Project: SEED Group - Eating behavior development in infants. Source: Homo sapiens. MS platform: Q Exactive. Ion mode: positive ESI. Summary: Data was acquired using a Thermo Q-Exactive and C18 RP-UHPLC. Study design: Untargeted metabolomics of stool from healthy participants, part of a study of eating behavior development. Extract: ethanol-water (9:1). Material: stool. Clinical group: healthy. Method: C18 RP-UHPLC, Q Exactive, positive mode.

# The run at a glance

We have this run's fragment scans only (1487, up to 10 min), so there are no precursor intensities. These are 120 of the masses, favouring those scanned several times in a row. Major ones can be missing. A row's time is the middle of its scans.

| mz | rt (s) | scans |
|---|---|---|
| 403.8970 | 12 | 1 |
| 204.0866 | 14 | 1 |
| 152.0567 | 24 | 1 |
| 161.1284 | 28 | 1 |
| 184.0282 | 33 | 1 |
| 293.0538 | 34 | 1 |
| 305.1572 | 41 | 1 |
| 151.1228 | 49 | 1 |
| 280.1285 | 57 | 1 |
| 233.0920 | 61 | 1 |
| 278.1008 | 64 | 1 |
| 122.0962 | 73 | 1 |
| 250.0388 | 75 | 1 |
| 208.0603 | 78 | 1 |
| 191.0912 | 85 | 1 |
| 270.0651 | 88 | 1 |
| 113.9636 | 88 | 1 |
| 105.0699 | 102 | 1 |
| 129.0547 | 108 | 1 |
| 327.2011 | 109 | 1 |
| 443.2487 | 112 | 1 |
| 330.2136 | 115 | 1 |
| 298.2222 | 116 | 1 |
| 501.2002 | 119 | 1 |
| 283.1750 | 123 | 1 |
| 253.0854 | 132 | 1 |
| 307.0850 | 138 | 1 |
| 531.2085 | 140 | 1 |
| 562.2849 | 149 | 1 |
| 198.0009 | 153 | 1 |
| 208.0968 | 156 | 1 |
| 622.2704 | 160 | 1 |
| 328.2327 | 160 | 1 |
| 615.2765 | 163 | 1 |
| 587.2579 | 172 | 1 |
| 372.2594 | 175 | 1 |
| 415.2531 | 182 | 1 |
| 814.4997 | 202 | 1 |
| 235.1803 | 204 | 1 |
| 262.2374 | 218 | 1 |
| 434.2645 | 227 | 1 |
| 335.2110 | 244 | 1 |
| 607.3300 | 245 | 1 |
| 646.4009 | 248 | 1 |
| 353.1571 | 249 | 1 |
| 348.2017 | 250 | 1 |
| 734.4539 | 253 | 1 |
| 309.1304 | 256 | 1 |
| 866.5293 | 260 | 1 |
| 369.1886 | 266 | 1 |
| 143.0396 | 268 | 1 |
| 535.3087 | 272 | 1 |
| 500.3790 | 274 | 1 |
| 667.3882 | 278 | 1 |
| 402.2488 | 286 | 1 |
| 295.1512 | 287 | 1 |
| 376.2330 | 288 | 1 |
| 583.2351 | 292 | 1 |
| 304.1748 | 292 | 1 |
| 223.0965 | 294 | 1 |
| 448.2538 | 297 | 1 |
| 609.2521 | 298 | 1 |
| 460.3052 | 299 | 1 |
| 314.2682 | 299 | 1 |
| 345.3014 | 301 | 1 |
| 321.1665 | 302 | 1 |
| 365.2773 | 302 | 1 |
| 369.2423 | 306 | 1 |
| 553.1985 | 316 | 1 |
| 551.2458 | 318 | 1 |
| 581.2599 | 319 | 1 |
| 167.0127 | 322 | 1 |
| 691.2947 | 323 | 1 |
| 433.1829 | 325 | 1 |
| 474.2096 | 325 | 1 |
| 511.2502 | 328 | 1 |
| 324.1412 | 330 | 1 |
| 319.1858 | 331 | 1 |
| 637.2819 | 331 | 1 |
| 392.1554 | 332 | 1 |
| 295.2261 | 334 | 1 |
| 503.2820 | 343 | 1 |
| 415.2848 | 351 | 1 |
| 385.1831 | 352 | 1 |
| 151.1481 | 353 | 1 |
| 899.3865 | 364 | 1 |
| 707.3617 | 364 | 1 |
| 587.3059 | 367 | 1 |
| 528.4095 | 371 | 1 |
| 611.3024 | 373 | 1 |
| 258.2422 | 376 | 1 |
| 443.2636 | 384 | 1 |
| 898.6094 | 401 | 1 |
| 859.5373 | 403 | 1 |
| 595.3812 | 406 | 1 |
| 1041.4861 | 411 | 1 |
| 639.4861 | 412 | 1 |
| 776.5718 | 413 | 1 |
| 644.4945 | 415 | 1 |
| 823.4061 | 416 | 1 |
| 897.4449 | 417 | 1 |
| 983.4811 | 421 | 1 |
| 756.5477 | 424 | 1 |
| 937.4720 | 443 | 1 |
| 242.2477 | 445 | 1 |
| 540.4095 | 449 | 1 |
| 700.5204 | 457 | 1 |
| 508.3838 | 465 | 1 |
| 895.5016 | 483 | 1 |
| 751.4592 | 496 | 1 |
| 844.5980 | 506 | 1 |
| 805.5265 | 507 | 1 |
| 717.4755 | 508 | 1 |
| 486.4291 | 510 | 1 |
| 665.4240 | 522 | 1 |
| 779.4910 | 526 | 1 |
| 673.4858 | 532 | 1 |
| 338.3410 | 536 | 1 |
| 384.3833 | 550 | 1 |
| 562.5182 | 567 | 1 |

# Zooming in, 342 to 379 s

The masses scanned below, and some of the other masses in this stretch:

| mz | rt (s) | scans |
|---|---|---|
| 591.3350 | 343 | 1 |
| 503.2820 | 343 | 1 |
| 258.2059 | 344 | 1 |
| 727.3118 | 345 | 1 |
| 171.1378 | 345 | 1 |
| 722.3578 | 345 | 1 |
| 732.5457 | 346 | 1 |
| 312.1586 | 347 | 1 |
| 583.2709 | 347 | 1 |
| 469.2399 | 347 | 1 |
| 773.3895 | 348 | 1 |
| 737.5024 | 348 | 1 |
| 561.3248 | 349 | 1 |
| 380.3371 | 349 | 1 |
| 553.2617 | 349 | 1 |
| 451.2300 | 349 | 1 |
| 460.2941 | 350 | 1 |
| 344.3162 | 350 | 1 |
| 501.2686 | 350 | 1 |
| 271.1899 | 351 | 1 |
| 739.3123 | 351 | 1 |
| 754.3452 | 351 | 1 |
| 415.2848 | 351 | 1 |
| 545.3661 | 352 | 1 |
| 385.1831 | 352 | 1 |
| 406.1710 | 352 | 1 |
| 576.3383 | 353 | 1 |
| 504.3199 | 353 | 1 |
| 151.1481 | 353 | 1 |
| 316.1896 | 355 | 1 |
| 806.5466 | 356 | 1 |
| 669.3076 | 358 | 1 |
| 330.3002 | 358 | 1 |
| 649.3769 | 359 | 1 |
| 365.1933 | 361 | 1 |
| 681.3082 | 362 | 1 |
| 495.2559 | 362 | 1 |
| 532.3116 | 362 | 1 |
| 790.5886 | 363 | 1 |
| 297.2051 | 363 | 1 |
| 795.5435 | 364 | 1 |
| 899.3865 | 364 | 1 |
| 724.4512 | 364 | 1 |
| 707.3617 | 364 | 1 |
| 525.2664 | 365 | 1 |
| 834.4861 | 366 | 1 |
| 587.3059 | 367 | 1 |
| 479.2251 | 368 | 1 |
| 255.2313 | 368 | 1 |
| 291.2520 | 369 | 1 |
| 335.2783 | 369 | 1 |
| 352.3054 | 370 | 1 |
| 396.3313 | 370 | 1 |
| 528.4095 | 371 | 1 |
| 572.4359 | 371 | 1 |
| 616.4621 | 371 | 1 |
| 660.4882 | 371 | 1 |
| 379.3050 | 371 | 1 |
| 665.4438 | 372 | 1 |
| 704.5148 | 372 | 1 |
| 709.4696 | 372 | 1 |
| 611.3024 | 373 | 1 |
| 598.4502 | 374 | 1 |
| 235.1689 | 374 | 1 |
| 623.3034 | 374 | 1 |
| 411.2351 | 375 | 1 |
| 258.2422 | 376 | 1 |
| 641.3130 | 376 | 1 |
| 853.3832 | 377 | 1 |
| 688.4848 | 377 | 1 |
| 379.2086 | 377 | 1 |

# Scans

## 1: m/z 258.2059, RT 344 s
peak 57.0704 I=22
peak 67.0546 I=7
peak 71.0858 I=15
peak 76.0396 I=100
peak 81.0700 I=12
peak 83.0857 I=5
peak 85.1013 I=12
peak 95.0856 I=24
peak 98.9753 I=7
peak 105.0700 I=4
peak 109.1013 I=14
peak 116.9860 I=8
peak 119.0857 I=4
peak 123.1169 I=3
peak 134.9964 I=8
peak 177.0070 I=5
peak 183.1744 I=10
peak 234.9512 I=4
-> Formula C14H27NO3, ion [M+H]+. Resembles N-Lauroylglycine (CCCCCCCCCCCC(=O)NCC(=O)O) but not peak for peak; possibly an isomer. Chain, branch and double-bond positions are not determined. (Organic acids and derivatives / Carboxylic acids and derivatives).
Peak formulas, by exact mass:
  57.0704 C4H9+
  67.0546 C5H7+
  71.0858 C5H11+
  76.0396 C2H6NO2+
  81.0700 C6H9+
  83.0857 C6H11+
  85.1013 C6H13+
  95.0856 C7H11+
  109.1013 C8H13+
  123.1169 C9H15+

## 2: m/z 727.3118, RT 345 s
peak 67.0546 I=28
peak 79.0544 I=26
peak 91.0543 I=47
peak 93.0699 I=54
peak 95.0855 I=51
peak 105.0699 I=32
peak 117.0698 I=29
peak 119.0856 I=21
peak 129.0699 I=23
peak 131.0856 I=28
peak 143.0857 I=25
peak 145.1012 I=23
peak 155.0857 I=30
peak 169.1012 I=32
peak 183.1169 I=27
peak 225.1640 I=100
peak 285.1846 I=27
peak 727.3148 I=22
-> Fragments with one fitting formula: 169.1012 C13H13+, 155.0857 C12H11+, 145.1012 C11H13+, 143.0857 C11H11+, 131.0856 C10H11+, 129.0699 C10H9+, 119.0856 C9H11+, 117.0698 C9H9+, 105.0699 C8H9+, 95.0855 C7H11+, 93.0699 C7H9+, 91.0543 C7H7+, 79.0544 C6H7+, 67.0546 C5H7+. Candidate ion formulas, none certain: C30H51N2O18+ 0.33; C42H47O11+ 0.22. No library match.

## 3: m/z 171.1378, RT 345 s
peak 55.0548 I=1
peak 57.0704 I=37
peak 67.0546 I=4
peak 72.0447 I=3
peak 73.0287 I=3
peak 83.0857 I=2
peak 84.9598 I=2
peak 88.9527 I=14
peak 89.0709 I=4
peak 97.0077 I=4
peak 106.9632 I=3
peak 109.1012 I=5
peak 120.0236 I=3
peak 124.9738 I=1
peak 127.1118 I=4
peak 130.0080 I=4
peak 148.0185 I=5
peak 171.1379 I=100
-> [M+H-H2O]+ of C10H20O3; a weak lead is 2-hydroxyethyl octanoate, CCCCCCCC(=O)OCCO or something close to it.
Peak formulas, by exact mass:
  57.0704 C4H9+
  67.0546 C5H7+
  73.0287 C3H5O2+
  83.0857 C6H11+
  109.1012 C8H13+
  127.1118 C8H15O+
  171.1379 C10H19O2+ (precursor)
Structure candidates for C10H20O3 [M+H-H2O]+, most likely first:
  2-hydroxyethyl octanoate, CCCCCCCC(=O)OCCO: 0.28
  something else: 0.72

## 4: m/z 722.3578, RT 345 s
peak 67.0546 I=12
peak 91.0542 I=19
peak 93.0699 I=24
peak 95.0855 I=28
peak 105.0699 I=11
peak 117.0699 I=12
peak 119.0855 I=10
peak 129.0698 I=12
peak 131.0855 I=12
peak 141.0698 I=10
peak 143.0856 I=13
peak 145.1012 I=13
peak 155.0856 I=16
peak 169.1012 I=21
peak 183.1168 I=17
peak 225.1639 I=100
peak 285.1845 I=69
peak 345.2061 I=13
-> Candidate ion formulas, none certain: C33H56NO16+ 0.69. Top candidate: [M+NH4]+ of C33H52O16. Assuming C33H56NO16+: fragment formulas: 345.2061 C21H29O4+, 285.1845 C19H25O2+, 225.1639 C17H21+, 183.1168 C14H15+, 169.1012 C13H13+, 155.0856 C12H11+, 145.1012 C11H13+, 143.0856 C11H11+, 141.0698 C11H9+, 131.0855 C10H11+, 129.0698 C10H9+, 119.0855 C9H11+, 117.0699 C9H9+, 105.0699 C8H9+, 95.0855 C7H11+, 93.0699 C7H9+, 91.0542 C7H7+, 67.0546 C5H7+. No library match.

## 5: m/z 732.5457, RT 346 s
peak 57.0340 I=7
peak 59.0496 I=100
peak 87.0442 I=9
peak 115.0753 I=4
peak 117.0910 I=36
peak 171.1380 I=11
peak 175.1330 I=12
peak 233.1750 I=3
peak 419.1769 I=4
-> C36H74O13, seen as [M+NH4]+; assigned to PPG (12), CC(O)COC(C)COC(C)COC(C)COC(C)COC(C)COC(C)COC(C)COC(C)COC(C)COC(C)COC(C)CO. Class: Organooxygen compounds.
Peak formulas, by exact mass:
  57.0340 C3H5O+
  59.0496 C3H7O+
  87.0442 C4H7O2+
  115.0753 C6H11O2+
  117.0910 C6H13O2+
  171.1380 C10H19O2+
  175.1330 C9H19O3+
Structure candidates for C36H74O13 [M+NH4]+, most likely first:
  PPG (12), CC(O)COC(C)COC(C)COC(C)COC(C)COC(C)COC(C)COC(C)COC(C)COC(C)COC(C)COC(C)CO: 0.94
  something else: 0.06

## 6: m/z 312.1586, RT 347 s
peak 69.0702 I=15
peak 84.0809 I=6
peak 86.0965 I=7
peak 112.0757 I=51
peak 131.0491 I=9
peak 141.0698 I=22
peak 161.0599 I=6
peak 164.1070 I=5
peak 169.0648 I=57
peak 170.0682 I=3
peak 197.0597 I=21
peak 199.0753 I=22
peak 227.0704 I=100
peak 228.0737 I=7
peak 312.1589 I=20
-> [M+H]+ of C19H21NO3, probably Piperettine, O=C(C=CC=CC=Cc1ccc2c(c1)OCO2)N1CCCCC1. Class: Benzodioxoles.
Peak formulas, by exact mass:
  69.0702 C5H9+
  84.0809 C5H10N+ tetrahydropyridinium (piperidine type)
  86.0965 C5H12N+ from *N1CCCCC1
  112.0757 C6H10NO+ from *C(=O)N1CCCCC1
  131.0491 C9H7O+
  141.0698 C11H9+
  161.0599 C10H9O2+
  164.1070 C10H14NO+ from *C=CC=CC(=O)N1CCCCC1
  169.0648 C12H9O+
  197.0597 C13H9O2+
  199.0753 C13H11O2+ from *C=CC=CC=Cc1ccc2c(c1)OCO2
  227.0704 C14H11O3+ from *C(=O)C=CC=CC=Cc1ccc2c(c1)OCO2
  312.1589 C19H22NO3+ (precursor)
Structure candidates for C19H21NO3 [M+H]+, most likely first:
  Piperettine, O=C(C=CC=CC=Cc1ccc2c(c1)OCO2)N1CCCCC1: 0.72
  something else: 0.28

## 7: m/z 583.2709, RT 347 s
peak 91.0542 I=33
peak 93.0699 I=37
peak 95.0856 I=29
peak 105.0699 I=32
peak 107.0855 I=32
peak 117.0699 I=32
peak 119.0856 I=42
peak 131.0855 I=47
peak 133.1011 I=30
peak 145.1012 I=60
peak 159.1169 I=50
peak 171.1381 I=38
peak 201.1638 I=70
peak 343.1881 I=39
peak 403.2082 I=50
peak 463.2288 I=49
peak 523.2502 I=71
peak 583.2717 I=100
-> Likely formula C27H44O12 ([M+Na]+, ion C27H44NaO12+). This ion alone may not settle the call.
Peak formulas, by exact mass:
  91.0542 C7H7+
  93.0699 C7H9+
  95.0856 C7H11+
  105.0699 C8H9+
  107.0855 C8H11+
  117.0699 C9H9+
  119.0856 C9H11+
  131.0855 C10H11+
  145.1012 C11H13+
  159.1169 C12H15+
  171.1381 C10H19O2+
  201.1638 C15H21+
  343.1881 C19H28NaO4+
  403.2082 C21H32NaO6+
  463.2288 C23H36NaO8+
  523.2502 C25H40NaO10+
  583.2717 C27H44NaO12+ (precursor)

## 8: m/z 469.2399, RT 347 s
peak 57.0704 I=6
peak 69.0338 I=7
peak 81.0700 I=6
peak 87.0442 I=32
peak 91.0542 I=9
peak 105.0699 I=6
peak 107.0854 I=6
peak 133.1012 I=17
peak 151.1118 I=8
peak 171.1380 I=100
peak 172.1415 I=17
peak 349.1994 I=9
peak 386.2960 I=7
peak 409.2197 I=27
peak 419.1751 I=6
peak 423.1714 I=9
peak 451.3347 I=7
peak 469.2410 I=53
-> Ion formula probably C22H38NaO9+. This ion alone may not settle the call.
Peak formulas, by exact mass:
  57.0704 C4H9+
  69.0338 C4H5O+
  81.0700 C6H9+
  87.0442 C4H7O2+
  91.0542 C7H7+
  105.0699 C8H9+
  107.0854 C8H11+
  151.1118 C10H15O+
  171.1380 C10H19O2+
  409.2197 C20H34NaO7+
  469.2410 C22H38NaO9+ (precursor)

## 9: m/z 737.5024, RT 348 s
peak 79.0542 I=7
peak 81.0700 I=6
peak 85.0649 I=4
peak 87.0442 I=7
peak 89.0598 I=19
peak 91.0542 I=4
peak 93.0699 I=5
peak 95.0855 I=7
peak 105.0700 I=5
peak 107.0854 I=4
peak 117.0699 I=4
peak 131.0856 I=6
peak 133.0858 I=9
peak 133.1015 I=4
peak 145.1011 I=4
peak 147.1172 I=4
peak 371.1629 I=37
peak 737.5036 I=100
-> Comes out with scan 5, and the two masses fit one molecule, C36H74O13, as [M+NH4]+ there and [M+Na]+ here. That would make the ion C36H74NaO13+.
Peak formulas, by exact mass:
  79.0542 C6H7+
  81.0700 C6H9+
  85.0649 C5H9O+
  87.0442 C4H7O2+
  89.0598 C4H9O2+
  91.0542 C7H7+
  93.0699 C7H9+
  95.0855 C7H11+
  105.0700 C8H9+
  107.0854 C8H11+
  117.0699 C9H9+
  131.0856 C10H11+
  145.1011 C11H13+
  147.1172 C11H15+
  737.5036 C36H74NaO13+ (precursor)

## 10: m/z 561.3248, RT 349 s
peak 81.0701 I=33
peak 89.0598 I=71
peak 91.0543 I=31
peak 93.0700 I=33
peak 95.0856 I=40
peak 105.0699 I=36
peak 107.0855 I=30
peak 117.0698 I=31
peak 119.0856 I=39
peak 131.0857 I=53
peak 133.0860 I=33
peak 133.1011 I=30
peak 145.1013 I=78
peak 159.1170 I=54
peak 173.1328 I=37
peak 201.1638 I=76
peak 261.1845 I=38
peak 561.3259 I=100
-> Likely formula C26H50O11 ([M+Na]+, ion C26H50NaO11+). This ion alone may not settle the call.
Peak formulas, by exact mass:
  81.0701 C6H9+
  89.0598 C4H9O2+
  91.0543 C7H7+
  93.0700 C7H9+
  95.0856 C7H11+
  105.0699 C8H9+
  107.0855 C8H11+
  117.0698 C9H9+
  119.0856 C9H11+
  131.0857 C10H11+
  145.1013 C11H13+
  159.1170 C12H15+
  173.1328 C13H17+
  201.1638 C15H21+
  261.1845 C17H25O2+
  561.3259 C26H50NaO11+ (precursor)

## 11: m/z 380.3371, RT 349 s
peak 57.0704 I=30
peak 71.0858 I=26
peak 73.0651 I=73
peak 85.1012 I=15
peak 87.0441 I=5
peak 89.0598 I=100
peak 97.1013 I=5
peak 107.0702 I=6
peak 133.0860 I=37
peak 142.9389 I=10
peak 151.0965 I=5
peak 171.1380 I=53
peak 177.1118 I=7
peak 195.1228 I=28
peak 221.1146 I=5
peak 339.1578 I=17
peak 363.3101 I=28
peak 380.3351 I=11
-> [M+NH4]+ of C20H42O5; probably 3,6,9,12-Tetraoxatetracosan-1-ol, CCCCCCCCCCCCOCCOCCOCCOCCO or a near isomer. Class: Organooxygen compounds.
Peak formulas, by exact mass:
  57.0704 C4H9+
  71.0858 C5H11+
  73.0651 C4H9O+
  85.1012 C6H13+
  87.0441 C4H7O2+
  97.1013 C7H13+
  107.0702 C4H11O3+
  151.0965 C6H15O4+
  171.1380 C10H19O2+
  195.1228 C8H19O5+
  363.3101 C20H43O5+
  380.3351 C20H46NO5+ (precursor)

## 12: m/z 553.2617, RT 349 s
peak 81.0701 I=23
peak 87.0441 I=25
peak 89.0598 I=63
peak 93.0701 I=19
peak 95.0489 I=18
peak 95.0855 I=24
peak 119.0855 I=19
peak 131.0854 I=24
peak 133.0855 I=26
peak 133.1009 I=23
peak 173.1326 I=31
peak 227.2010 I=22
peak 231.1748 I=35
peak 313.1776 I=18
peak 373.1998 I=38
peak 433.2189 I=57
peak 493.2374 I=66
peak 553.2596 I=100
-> Likely formula C26H42O11 ([M+Na]+, ion C26H42NaO11+).
Peak formulas, by exact mass:
  81.0701 C6H9+
  87.0441 C4H7O2+
  89.0598 C4H9O2+
  93.0701 C7H9+
  95.0489 C6H7O+
  95.0855 C7H11+
  119.0855 C9H11+
  131.0854 C10H11+
  173.1326 C13H17+
  227.2010 C14H27O2+
  231.1748 C16H23O+
  313.1776 C18H26NaO3+
  373.1998 C20H30NaO5+
  433.2189 C22H34NaO7+
  553.2596 C26H42NaO11+ (precursor)

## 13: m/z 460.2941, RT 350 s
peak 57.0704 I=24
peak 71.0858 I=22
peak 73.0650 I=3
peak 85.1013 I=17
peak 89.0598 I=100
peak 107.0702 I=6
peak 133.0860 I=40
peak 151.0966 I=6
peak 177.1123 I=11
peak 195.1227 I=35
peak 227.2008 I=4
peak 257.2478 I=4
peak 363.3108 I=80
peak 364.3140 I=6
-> [M+NH4]+ of C20H42O8S; a weak lead is CCCCCCCCCCCCOCCOCCOCCOCCOS(=O)(=O)O or something close to it. Class: Organic sulfuric acids and derivatives.
Peak formulas, by exact mass:
  57.0704 C4H9+
  71.0858 C5H11+
  85.1013 C6H13+
  89.0598 C4H9O2+
  107.0702 C4H11O3+
  151.0966 C6H15O4+
  177.1123 C8H17O4+
  195.1227 C8H19O5+
  363.3108 C20H43O5+

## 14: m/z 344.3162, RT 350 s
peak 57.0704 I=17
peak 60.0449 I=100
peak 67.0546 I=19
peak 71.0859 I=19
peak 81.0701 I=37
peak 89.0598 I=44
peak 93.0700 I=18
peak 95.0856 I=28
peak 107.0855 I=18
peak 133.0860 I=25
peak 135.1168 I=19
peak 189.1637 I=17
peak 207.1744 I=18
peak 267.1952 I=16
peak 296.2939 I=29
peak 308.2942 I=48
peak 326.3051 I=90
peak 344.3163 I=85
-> Likely formula C20H41NO3 ([M+H]+, ion C20H42NO3+).
Peak formulas, by exact mass:
  57.0704 C4H9+
  60.0449 C2H6NO+
  67.0546 C5H7+
  71.0859 C5H11+
  81.0701 C6H9+
  93.0700 C7H9+
  95.0856 C7H11+
  107.0855 C8H11+
  135.1168 C10H15+
  189.1637 C14H21+
  296.2939 C19H38NO+
  308.2942 C20H38NO+
  326.3051 C20H40NO2+
  344.3163 C20H42NO3+ (precursor)

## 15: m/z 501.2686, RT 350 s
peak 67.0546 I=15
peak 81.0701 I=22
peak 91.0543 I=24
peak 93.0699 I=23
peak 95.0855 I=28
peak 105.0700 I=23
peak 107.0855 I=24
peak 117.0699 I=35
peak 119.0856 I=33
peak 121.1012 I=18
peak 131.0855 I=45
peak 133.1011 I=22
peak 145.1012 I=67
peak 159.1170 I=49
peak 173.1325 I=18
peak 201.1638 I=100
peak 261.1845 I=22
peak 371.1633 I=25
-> Ion formula probably C25H41O10+.
Peak formulas, by exact mass:
  67.0546 C5H7+
  81.0701 C6H9+
  91.0543 C7H7+
  93.0699 C7H9+
  95.0855 C7H11+
  105.0700 C8H9+
  107.0855 C8H11+
  117.0699 C9H9+
  119.0856 C9H11+
  121.1012 C9H13+
  131.0855 C10H11+
  145.1012 C11H13+
  159.1170 C12H15+
  173.1325 C13H17+
  201.1638 C15H21+
  261.1845 C17H25O2+

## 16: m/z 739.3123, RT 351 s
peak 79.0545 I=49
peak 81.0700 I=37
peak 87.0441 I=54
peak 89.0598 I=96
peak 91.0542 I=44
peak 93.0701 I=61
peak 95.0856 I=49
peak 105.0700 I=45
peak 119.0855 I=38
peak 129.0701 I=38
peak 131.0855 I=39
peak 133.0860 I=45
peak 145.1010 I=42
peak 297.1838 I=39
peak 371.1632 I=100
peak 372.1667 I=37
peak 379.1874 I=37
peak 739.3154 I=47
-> Fragments with one fitting formula: 145.1010 C11H13+, 131.0855 C10H11+, 129.0701 C10H9+, 119.0855 C9H11+, 105.0700 C8H9+, 95.0856 C7H11+, 93.0701 C7H9+, 91.0542 C7H7+, 89.0598 C4H9O2+, 87.0441 C4H7O2+, 81.0700 C6H9+, 79.0545 C6H7+. Candidate ion formulas, none certain: C31H51N2O18+ 0.30. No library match.

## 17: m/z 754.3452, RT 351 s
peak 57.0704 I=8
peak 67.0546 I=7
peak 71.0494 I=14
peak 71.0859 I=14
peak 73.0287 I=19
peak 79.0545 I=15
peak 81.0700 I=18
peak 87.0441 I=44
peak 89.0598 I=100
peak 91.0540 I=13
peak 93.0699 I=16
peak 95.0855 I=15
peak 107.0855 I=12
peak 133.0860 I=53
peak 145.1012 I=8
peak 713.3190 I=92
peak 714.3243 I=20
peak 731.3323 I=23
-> Fragments with one fitting formula: 145.1012 C11H13+, 107.0855 C8H11+, 95.0855 C7H11+, 93.0699 C7H9+, 91.0540 C7H7+, 89.0598 C4H9O2+, 87.0441 C4H7O2+, 81.0700 C6H9+, 79.0545 C6H7+, 73.0287 C3H5O2+, 71.0859 C5H11+, 71.0494 C4H7O+, 67.0546 C5H7+, 57.0704 C4H9+. Candidate ion formulas, none certain: C40H52NO13+ 0.09. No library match.

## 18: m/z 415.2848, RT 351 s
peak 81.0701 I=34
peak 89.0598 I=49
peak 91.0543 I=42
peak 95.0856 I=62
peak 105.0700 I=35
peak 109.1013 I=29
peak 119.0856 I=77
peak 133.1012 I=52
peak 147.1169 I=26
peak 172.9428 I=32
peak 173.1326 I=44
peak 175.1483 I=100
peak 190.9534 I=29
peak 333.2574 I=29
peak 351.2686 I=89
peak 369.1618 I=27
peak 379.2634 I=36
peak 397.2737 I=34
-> Likely formula C26H38O4 ([M+H]+, ion C26H39O4+). Class: Steroids and steroid derivatives.
Peak formulas, by exact mass:
  81.0701 C6H9+
  91.0543 C7H7+
  95.0856 C7H11+
  105.0700 C8H9+
  109.1013 C8H13+
  119.0856 C9H11+
  147.1169 C11H15+
  173.1326 C13H17+
  175.1483 C13H19+
  333.2574 C25H33+
  351.2686 C25H35O+
  379.2634 C26H35O2+
  397.2737 C26H37O3+

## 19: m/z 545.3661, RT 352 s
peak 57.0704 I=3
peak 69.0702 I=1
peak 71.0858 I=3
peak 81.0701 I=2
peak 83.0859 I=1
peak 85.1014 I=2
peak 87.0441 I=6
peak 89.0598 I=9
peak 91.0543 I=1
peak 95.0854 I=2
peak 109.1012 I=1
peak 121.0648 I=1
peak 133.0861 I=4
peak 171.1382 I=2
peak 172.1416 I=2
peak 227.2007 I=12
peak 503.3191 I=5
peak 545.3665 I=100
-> Ion formula probably C27H54NaO9+. This ion alone may not settle the call.
Peak formulas, by exact mass:
  57.0704 C4H9+
  69.0702 C5H9+
  71.0858 C5H11+
  81.0701 C6H9+
  83.0859 C6H11+
  85.1014 C6H13+
  87.0441 C4H7O2+
  89.0598 C4H9O2+
  91.0543 C7H7+
  95.0854 C7H11+
  109.1012 C8H13+
  121.0648 C8H9O+
  171.1382 C10H19O2+
  227.2007 C14H27O2+
  503.3191 C24H48NaO9+
  545.3665 C27H54NaO9+ (precursor)

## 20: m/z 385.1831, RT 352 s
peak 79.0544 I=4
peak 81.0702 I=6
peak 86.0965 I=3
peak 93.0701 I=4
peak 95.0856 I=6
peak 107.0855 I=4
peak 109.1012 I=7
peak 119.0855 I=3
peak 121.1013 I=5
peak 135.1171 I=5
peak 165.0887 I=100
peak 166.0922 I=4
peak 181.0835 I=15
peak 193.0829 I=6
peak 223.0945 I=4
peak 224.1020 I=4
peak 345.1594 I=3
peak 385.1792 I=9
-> Fragments with one fitting formula: 121.1013 C9H13+, 109.1012 C8H13+, 95.0856 C7H11+, 81.0702 C6H9+. Candidate ion formulas, none certain: C17H30NaO8+ 0.14. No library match.

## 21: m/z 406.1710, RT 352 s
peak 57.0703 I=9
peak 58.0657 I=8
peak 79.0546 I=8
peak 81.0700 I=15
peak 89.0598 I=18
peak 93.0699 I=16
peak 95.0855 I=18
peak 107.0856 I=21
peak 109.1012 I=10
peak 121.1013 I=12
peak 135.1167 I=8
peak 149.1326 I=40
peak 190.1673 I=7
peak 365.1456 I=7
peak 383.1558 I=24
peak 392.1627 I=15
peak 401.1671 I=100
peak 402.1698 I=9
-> Fragments with one fitting formula: 149.1326 C11H17+, 135.1167 C10H15+, 121.1013 C9H13+, 109.1012 C8H13+, 107.0856 C8H11+, 95.0855 C7H11+, 93.0699 C7H9+, 89.0598 C4H9O2+, 81.0700 C6H9+, 79.0546 C6H7+, 58.0657 C3H8N+, 57.0703 C4H9+. No formula scored well. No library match.

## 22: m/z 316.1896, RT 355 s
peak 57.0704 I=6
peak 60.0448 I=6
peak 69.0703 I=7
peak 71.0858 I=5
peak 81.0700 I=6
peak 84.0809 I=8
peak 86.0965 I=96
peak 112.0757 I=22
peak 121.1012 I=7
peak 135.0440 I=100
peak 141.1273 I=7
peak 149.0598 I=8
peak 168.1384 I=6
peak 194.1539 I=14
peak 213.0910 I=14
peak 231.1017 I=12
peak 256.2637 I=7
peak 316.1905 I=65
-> [M+H]+ of C19H25NO3. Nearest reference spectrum piperettine, O=C(CCCCC=Cc1ccc2c(c1)OCO2)N1CCCCC1; the fit is partial, so an isomer is as likely. Class: Benzodioxoles.
Peak formulas, by exact mass:
  81.0700 C6H9+
  84.0809 C5H10N+
  86.0965 C5H12N+
  112.0757 C6H10NO+
  135.0440 C8H7O2+
  194.1539 C12H20NO+
  213.0910 C14H13O2+
  231.1017 C14H15O3+
  316.1905 C19H26NO3+ (precursor)

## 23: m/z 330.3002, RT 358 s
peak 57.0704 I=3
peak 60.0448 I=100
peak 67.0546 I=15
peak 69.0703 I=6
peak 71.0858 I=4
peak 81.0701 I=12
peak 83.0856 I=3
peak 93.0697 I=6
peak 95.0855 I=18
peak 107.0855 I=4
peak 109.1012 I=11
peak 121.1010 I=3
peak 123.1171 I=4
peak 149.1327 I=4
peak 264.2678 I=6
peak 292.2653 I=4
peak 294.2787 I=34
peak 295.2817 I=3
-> Likely formula C19H39NO3 ([M+H]+, ion C19H40NO3+).
Peak formulas, by exact mass:
  60.0448 C2H6NO+
  67.0546 C5H7+
  69.0703 C5H9+
  71.0858 C5H11+
  81.0701 C6H9+
  93.0697 C7H9+
  95.0855 C7H11+
  107.0855 C8H11+
  109.1012 C8H13+
  149.1327 C11H17+
  264.2678 C18H34N+
  294.2787 C19H36NO+
Structure candidates for C19H39NO3 [M+H]+, most likely first:
  Penaresidin A, CCC(C)C(O)CCCCCCCCCCC1NC(CO)C1O: 0.06
  CCC(C)CC(O)CCCCCCCCCC1NC(CO)C1O: 0.04
  something else: 0.90

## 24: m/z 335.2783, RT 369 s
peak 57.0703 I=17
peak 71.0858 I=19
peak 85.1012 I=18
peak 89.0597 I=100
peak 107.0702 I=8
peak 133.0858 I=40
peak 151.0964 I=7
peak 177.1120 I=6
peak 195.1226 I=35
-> [M+H]+ of C18H38O5; a weak lead is 2-[2-[2-(2-decoxyethoxy)ethoxy]ethoxy]ethanol, CCCCCCCCCCOCCOCCOCCOCCO or something close to it. Class: Organooxygen compounds.
Peak formulas, by exact mass:
  57.0703 C4H9+
  71.0858 C5H11+
  85.1012 C6H13+
  107.0702 C4H11O3+
  151.0964 C6H15O4+
  195.1226 C8H19O5+

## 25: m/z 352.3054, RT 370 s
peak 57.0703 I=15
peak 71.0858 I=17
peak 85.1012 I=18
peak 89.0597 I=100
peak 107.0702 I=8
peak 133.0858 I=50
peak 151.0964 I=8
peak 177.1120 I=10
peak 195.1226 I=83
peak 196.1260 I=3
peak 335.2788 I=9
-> Appears at about the same time as scan 24, and the two masses fit one molecule, C18H38O5, as [M+H]+ there and [M+NH4]+ here. So this ion is probably C18H42NO5+.
Peak formulas, by exact mass:
  57.0703 C4H9+
  71.0858 C5H11+
  85.1012 C6H13+
  107.0702 C4H11O3+
  151.0964 C6H15O4+
  195.1226 C8H19O5+
  335.2788 C18H39O5+
Structure candidates for C18H38O5 [M+NH4]+, most likely first:
  2-[2-[2-(2-decoxyethoxy)ethoxy]ethoxy]ethanol, CCCCCCCCCCOCCOCCOCCOCCO: 0.37
  2-[2-[2-[2-(8-methylnonoxy)ethoxy]ethoxy]ethoxy]ethanol, CC(C)CCCCCCCOCCOCCOCCOCCO: 0.05
  something else: 0.58

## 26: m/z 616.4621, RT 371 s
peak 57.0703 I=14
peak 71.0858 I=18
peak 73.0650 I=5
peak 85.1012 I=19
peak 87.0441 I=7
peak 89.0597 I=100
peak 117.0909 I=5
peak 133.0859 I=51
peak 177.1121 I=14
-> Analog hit: Polidocanol | CCCCCCCCCCCCOCCOCCOCCOCCOCCOCCOCCOCCOCCO | [M+NH4]+ | delta +15.9949 | +O. 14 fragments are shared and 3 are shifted. Likely C30H62O11, observed as [M+NH4]+. Reads as an extra oxygen (hydroxylated or oxidized form). Treat the relationship as a lead only.
Peak formulas, by exact mass:
  57.0703 C4H9+
  71.0858 C5H11+
  73.0650 C4H9O+
  85.1012 C6H13+
  87.0441 C4H7O2+
  89.0597 C4H9O2+
  117.0909 C6H13O2+
  177.1121 C8H17O4+

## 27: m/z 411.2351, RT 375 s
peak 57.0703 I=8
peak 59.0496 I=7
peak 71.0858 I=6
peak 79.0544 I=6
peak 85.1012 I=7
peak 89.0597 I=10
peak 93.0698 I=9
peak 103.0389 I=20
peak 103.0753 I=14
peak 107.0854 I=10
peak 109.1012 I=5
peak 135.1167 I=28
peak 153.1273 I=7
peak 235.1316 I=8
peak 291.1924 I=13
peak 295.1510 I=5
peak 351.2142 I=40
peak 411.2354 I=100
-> Likely formula C20H36O7 ([M+Na]+, ion C20H36NaO7+).
Peak formulas, by exact mass:
  57.0703 C4H9+
  59.0496 C3H7O+
  71.0858 C5H11+
  79.0544 C6H7+
  85.1012 C6H13+
  89.0597 C4H9O2+
  93.0698 C7H9+
  103.0389 C4H7O3+
  103.0753 C5H11O2+
  107.0854 C8H11+
  109.1012 C8H13+
  135.1167 C10H15+
  153.1273 C10H17O+
  235.1316 C12H20NaO3+
  291.1924 C16H28NaO3+
  295.1510 C14H24NaO5+
  351.2142 C18H32NaO5+
  411.2354 C20H36NaO7+ (precursor)

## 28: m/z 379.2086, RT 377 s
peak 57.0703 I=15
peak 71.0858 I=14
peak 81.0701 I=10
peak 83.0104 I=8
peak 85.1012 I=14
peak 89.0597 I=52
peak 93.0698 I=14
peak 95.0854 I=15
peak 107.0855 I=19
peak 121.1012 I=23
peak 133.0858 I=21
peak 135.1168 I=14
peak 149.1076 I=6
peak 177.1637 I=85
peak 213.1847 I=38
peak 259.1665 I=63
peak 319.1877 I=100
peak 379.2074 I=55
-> Likely formula C19H32O6 ([M+Na]+, ion C19H32NaO6+).
Peak formulas, by exact mass:
  57.0703 C4H9+
  71.0858 C5H11+
  81.0701 C6H9+
  83.0104 C2H4NaO2+
  85.1012 C6H13+
  89.0597 C4H9O2+
  93.0698 C7H9+
  95.0854 C7H11+
  107.0855 C8H11+
  121.1012 C9H13+
  135.1168 C10H15+
  177.1637 C13H21+
  213.1847 C13H25O2+
  259.1665 C15H24NaO2+
  319.1877 C17H28NaO4+
  379.2074 C19H32NaO6+ (precursor)

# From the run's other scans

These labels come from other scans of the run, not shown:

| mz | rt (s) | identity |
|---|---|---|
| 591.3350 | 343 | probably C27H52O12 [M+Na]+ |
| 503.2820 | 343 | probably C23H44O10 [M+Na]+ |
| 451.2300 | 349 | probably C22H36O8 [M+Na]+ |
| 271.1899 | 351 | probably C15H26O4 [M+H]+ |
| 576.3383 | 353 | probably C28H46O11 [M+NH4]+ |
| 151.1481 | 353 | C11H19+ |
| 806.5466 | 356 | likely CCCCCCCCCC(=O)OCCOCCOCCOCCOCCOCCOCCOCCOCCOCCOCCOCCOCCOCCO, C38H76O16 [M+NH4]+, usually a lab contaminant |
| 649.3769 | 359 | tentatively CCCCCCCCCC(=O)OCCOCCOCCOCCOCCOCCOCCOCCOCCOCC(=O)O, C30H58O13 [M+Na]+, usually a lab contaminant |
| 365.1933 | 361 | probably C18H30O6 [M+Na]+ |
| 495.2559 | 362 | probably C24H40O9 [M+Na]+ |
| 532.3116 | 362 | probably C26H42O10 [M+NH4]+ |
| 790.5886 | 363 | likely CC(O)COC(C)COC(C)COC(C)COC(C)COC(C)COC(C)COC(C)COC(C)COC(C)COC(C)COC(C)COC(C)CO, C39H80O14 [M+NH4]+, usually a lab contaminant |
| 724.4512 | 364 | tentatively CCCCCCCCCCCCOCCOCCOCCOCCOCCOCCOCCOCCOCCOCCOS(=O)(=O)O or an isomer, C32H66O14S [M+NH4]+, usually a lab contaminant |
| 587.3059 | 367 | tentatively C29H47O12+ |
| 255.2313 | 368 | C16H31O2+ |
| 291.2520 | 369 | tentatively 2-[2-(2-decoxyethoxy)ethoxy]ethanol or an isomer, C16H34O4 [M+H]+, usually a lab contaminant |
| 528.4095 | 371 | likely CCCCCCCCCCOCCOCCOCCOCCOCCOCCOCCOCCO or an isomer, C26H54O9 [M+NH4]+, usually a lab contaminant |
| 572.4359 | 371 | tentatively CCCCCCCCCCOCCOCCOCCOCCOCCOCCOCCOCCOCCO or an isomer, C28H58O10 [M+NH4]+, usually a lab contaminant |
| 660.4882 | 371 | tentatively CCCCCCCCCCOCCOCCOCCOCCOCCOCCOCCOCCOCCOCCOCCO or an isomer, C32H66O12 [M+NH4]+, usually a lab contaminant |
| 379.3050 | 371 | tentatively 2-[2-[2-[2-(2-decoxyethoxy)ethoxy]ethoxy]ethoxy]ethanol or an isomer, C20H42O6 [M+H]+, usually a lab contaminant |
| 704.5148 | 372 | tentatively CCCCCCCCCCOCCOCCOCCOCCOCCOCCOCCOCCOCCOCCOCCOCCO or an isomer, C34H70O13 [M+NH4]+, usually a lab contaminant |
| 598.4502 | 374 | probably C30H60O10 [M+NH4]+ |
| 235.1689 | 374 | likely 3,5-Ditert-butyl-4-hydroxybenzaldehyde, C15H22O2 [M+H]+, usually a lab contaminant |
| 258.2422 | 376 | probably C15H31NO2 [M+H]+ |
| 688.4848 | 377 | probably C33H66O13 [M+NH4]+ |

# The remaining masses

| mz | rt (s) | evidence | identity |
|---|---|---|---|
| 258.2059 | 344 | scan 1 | tentatively N-Lauroylglycine or an isomer, C14H27NO3 [M+H]+ |
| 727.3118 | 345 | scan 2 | unknown |
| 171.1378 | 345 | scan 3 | tentatively 2-hydroxyethyl octanoate or an isomer, C10H20O3 [M+H-H2O]+ |
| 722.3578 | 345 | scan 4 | unknown |
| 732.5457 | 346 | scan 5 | PPG (12), C36H74O13 [M+NH4]+, usually a lab contaminant |
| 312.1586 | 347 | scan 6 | likely Piperettine, C19H21NO3 [M+H]+ |
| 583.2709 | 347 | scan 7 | probably C27H44O12 [M+Na]+ |
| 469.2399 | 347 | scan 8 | tentatively C22H38NaO9+ |
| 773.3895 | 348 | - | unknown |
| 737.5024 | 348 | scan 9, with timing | probably [M+Na]+ of the molecule that gives 732.5457 (PPG (12)), usually a lab contaminant |
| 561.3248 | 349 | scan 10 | probably C26H50O11 [M+Na]+ |
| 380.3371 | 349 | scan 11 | likely 3,6,9,12-Tetraoxatetracosan-1-ol or an isomer, C20H42O5 [M+NH4]+, usually a lab contaminant |
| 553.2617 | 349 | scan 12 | probably C26H42O11 [M+Na]+ |
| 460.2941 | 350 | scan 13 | tentatively CCCCCCCCCCCCOCCOCCOCCOCCOS(=O)(=O)O or an isomer, C20H42O8S [M+NH4]+, usually a lab contaminant |
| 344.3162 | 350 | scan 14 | probably C20H41NO3 [M+H]+ |
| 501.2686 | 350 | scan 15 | tentatively C25H41O10+ |
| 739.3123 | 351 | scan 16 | unknown |
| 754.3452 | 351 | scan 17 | unknown |
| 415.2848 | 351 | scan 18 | probably C26H38O4 [M+H]+ |
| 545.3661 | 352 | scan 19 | tentatively C27H54NaO9+ |
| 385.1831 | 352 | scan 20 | unknown |
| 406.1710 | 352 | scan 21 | unknown |
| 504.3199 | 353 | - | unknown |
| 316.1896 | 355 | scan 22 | tentatively piperettine or an isomer, C19H25NO3 [M+H]+ |
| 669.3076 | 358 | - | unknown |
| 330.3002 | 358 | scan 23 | probably C19H39NO3 [M+H]+ |
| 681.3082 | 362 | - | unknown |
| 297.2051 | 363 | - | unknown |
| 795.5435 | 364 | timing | probably [M+Na]+ of the molecule that gives 790.5886 (C39H80O14), usually a lab contaminant |
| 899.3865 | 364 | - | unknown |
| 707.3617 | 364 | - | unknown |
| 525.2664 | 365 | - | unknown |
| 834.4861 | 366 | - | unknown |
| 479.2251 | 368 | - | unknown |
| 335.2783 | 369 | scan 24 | tentatively 2-[2-[2-(2-decoxyethoxy)ethoxy]ethoxy]ethanol or an isomer, C18H38O5 [M+H]+, usually a lab contaminant |
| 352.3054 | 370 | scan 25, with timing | probably [M+NH4]+ of the molecule that gives 335.2783 (C18H38O5), usually a lab contaminant |
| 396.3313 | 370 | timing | probably [M+NH4]+ of the molecule that gives 379.3050 (C20H42O6), usually a lab contaminant |
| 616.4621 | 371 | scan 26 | probably C30H62O11 [M+NH4]+, in a PEG-type series, so probably a contaminant |
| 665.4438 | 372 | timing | probably [M+Na]+ of the molecule that gives 660.4882 (tentatively CCCCCCCCCCOCCOCCOCCOCCOCCOCCOCCOCCOCCOCCOCCO or an isomer), usually a lab contaminant |
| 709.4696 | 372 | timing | probably [M+Na]+ of the molecule that gives 704.5148 (C34H70O13), usually a lab contaminant |
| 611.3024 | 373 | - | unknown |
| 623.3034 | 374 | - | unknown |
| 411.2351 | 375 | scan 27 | probably C20H36O7 [M+Na]+ |
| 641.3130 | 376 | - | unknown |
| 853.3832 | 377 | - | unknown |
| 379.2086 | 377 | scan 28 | probably C19H32O6 [M+Na]+ |

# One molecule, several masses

- At 346 s, 2 masses probably come from one molecule, PPG (12) (C36H74O13), usually a lab contaminant: 732.5457 [M+NH4]+ and 737.5024 [M+Na]+.
- At 363 s, 2 masses probably come from one molecule, likely CC(O)COC(C)COC(C)COC(C)COC(C)COC(C)COC(C)COC(C)COC(C)COC(C)COC(C)COC(C)COC(C)CO (C39H80O14), usually a lab contaminant: 790.5886 [M+NH4]+ and 795.5435 [M+Na]+.
- At 369 s, 2 masses probably come from one molecule, tentatively 2-[2-[2-(2-decoxyethoxy)ethoxy]ethoxy]ethanol or an isomer (C18H38O5), usually a lab contaminant: 335.2783 [M+H]+ and 352.3054 [M+NH4]+.
- At 371 s, 2 masses probably come from one molecule, tentatively CCCCCCCCCCOCCOCCOCCOCCOCCOCCOCCOCCOCCOCCOCCO or an isomer (C32H66O12), usually a lab contaminant: 660.4882 [M+NH4]+ and 665.4438 [M+Na]+.
- At 371 s, 2 masses probably come from one molecule, tentatively 2-[2-[2-[2-(2-decoxyethoxy)ethoxy]ethoxy]ethoxy]ethanol or an isomer (C20H42O6), usually a lab contaminant: 379.3050 [M+H]+ and 396.3313 [M+NH4]+.
- At 372 s, 2 masses probably come from one molecule, tentatively CCCCCCCCCCOCCOCCOCCOCCOCCOCCOCCOCCOCCOCCOCCOCCO or an isomer (C34H70O13), usually a lab contaminant: 704.5148 [M+NH4]+ and 709.4696 [M+Na]+.